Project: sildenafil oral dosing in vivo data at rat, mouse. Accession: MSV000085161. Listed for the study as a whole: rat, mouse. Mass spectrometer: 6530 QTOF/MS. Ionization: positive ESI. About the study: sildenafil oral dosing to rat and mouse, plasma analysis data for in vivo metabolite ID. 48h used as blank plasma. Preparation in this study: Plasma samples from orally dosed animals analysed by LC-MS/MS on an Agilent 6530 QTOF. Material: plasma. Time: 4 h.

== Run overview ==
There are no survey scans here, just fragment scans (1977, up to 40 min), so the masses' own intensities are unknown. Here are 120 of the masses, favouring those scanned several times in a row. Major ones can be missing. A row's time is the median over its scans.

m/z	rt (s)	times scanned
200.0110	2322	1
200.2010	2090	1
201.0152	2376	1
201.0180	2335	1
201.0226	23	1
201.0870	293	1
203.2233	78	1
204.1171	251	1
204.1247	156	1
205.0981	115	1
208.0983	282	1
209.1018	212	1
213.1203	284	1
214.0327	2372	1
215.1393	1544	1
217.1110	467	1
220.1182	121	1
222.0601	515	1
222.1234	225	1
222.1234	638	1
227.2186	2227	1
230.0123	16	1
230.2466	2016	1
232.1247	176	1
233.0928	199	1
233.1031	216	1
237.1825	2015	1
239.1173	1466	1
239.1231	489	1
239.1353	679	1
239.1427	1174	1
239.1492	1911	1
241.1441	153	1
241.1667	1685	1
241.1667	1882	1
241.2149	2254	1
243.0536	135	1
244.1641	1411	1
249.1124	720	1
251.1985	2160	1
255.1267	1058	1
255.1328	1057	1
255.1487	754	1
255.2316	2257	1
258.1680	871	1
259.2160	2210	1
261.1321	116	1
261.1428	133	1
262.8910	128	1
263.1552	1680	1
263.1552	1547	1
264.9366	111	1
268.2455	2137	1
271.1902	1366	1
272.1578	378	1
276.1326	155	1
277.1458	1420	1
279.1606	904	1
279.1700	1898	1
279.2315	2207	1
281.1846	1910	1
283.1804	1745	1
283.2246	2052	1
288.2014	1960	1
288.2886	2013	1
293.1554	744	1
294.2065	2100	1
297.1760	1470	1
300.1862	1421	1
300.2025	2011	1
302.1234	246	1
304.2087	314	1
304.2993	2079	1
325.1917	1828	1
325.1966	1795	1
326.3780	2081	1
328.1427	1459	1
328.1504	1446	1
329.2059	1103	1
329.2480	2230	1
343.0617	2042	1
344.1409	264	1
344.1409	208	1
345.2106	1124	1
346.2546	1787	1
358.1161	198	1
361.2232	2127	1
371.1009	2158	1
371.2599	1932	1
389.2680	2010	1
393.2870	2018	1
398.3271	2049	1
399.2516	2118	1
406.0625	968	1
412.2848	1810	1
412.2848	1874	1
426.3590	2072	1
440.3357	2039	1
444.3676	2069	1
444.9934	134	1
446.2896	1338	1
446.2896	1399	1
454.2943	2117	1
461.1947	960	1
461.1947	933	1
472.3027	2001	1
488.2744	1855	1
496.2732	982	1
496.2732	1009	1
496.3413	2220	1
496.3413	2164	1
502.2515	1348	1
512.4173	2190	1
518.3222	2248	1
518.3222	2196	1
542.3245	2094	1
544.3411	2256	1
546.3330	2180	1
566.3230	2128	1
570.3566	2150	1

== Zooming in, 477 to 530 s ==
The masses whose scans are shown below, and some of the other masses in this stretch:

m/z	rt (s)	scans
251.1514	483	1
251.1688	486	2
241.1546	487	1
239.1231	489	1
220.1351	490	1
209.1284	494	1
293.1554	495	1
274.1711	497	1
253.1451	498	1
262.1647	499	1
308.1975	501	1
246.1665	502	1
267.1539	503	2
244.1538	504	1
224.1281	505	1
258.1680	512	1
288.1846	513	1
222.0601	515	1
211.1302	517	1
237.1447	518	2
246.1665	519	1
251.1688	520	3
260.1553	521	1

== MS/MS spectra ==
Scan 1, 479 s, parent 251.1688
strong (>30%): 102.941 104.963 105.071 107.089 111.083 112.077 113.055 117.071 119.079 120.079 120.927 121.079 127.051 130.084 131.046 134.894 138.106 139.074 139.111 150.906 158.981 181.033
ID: No formula scored well. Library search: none.

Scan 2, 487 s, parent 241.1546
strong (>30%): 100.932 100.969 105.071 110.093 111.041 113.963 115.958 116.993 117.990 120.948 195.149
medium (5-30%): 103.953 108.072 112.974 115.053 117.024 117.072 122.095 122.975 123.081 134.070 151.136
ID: Ion formula probably C12H21N2O3+. Some main peaks are unassigned, so the spectrum may be mixed.

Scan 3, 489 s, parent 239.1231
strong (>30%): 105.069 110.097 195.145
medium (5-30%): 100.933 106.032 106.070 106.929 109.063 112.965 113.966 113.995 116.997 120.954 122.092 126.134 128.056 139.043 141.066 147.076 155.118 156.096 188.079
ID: By mass alone: 147.076 C5H11N2O3+, 110.097 C7H12N+. No formula scored well. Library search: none.

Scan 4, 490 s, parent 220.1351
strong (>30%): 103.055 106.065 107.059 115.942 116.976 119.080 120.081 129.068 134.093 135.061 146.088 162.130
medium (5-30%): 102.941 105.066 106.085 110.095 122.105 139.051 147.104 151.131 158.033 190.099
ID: By mass alone: 120.081 C8H10N+, 106.085 C4H12NO2+, 103.055 C8H7+. Commonly read as 120.081 (phenylalanine immonium), though other structures fit. No formula scored well. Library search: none.

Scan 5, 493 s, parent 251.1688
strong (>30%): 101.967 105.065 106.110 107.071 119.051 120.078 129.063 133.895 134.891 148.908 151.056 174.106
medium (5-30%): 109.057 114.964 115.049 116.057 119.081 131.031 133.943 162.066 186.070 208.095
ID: By mass alone: 119.081 C4H11N2O2+. No formula scored well. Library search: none.

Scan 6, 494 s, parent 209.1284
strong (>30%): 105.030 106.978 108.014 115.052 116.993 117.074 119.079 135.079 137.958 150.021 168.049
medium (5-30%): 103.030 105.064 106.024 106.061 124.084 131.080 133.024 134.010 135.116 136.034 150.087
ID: Ion formula probably C11H17N2O2+. Some main peaks are unassigned, so the spectrum may be mixed.

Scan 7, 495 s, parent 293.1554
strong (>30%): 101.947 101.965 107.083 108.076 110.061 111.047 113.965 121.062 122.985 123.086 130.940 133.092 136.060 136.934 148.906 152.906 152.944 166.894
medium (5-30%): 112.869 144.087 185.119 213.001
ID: No formula scored well. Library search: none.

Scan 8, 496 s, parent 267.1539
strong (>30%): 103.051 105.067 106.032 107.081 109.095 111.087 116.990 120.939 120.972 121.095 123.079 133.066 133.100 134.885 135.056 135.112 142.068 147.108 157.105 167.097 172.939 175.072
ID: Mass differences fit C5H8O4 to 135.112, C6H10O4 to 121.095. By mass alone: 135.112 C5H15N2O2+, 107.081 C3H11N2O2+. No formula scored well. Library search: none.

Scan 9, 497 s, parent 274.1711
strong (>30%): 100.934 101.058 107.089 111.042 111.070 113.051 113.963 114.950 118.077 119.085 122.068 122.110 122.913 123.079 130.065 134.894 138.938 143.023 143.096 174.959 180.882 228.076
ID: No formula scored well. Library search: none.

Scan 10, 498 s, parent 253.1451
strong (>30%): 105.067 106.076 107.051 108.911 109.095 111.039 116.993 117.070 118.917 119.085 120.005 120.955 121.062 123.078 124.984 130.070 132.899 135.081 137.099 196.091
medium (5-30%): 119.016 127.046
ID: By mass alone: 135.081 C9H11O+, 119.085 C9H11+, 117.070 C9H9+. No formula scored well. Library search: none.

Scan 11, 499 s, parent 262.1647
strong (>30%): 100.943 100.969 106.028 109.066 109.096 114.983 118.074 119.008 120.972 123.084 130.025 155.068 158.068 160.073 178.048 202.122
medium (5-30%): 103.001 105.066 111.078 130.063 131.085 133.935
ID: Ion formula probably C12H24NO5+. This ion alone may not settle the call. Some main peaks are unassigned, so the spectrum may be mixed.

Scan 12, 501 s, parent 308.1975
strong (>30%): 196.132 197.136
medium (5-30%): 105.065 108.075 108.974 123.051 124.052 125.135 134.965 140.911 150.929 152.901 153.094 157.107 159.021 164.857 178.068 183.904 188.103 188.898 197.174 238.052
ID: Ion formula probably C16H26N3O3+. Some main peaks are unassigned, so the spectrum may be mixed.

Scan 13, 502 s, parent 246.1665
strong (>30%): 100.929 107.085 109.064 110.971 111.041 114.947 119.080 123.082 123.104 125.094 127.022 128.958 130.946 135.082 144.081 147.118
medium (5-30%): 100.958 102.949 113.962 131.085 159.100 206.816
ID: No formula scored well. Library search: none.

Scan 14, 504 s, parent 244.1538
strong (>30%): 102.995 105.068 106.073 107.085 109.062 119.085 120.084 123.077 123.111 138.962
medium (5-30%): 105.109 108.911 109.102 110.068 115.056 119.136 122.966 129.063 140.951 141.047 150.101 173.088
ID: Ion formula probably C12H22NO4+. Some main peaks are unassigned, so the spectrum may be mixed.

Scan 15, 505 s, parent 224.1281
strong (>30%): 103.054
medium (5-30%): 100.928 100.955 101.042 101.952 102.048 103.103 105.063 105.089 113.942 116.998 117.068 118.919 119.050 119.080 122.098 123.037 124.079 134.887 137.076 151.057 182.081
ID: Ion formula probably C12H18NO3+. Confidence 0.84.
Peaks:
- 103.054 C8H7+
- 119.050 C8H7O+
- 182.081 C9H12NO3+

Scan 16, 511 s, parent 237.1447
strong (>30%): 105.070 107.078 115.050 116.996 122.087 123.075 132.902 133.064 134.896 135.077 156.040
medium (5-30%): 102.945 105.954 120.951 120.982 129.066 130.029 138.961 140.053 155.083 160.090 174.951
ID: No formula scored well. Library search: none.

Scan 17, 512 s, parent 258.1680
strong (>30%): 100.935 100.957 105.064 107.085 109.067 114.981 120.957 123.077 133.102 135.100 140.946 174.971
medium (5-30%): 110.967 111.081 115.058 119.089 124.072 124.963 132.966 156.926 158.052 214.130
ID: No formula scored well. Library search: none.

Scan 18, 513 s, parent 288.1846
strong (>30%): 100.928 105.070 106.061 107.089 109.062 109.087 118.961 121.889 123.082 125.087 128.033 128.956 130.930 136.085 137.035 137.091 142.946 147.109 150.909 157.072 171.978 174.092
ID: No formula scored well. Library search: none.

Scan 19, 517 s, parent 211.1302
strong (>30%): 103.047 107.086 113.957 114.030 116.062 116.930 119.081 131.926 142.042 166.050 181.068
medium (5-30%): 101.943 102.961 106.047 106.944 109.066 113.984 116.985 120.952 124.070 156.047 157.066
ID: No formula scored well. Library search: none.

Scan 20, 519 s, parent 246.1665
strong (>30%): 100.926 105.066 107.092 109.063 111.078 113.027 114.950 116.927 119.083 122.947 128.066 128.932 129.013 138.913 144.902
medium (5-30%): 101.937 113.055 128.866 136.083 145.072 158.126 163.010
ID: No formula scored well. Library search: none.

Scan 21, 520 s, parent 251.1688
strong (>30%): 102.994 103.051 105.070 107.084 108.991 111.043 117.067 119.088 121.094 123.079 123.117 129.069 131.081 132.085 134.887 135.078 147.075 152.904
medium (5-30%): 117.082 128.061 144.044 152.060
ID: No formula scored well. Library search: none.

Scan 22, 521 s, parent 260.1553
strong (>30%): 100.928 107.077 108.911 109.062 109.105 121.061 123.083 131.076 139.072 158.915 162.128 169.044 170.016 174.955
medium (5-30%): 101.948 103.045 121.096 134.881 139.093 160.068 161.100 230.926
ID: No formula scored well. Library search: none.

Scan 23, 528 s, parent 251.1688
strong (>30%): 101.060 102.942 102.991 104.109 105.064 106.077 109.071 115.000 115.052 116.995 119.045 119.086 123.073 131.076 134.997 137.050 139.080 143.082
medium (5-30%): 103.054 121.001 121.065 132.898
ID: No formula scored well. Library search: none.

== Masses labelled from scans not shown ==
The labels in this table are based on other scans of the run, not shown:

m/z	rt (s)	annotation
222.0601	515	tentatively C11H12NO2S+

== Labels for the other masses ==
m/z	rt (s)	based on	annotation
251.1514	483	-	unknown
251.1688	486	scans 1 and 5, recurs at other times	unknown (perhaps background, or a peak's tail)
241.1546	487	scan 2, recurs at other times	tentatively C12H21N2O3+ (the spectrum may be mixed) (perhaps background, or a peak's tail)
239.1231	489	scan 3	unknown
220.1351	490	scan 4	unknown
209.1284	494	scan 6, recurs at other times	tentatively C11H17N2O2+ (the spectrum may be mixed) (perhaps background, or a peak's tail)
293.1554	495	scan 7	unknown
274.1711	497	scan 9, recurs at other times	unknown (perhaps background, or a peak's tail)
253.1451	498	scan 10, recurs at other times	unknown (perhaps background, or a peak's tail)
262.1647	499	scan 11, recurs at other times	tentatively C12H24NO5+ (the spectrum may be mixed) (perhaps background, or a peak's tail)
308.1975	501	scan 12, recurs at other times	tentatively C16H26N3O3+ (the spectrum may be mixed) (perhaps background, or a peak's tail)
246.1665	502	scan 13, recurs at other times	unknown (perhaps background, or a peak's tail)
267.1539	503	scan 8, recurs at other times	unknown (perhaps background, or a peak's tail)
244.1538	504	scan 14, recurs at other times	tentatively C12H22NO4+ (the spectrum may be mixed) (perhaps background, or a peak's tail)
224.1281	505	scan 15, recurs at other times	tentatively C12H18NO3+ (perhaps background, or a peak's tail)
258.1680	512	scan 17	unknown
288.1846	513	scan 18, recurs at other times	unknown (perhaps background, or a peak's tail)
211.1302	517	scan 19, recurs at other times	unknown (perhaps background, or a peak's tail)
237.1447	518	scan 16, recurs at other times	unknown (perhaps background, or a peak's tail)
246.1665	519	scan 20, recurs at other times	unknown (perhaps background, or a peak's tail)
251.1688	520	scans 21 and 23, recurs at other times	unknown (perhaps background, or a peak's tail)
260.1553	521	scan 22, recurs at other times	unknown (perhaps background, or a peak's tail)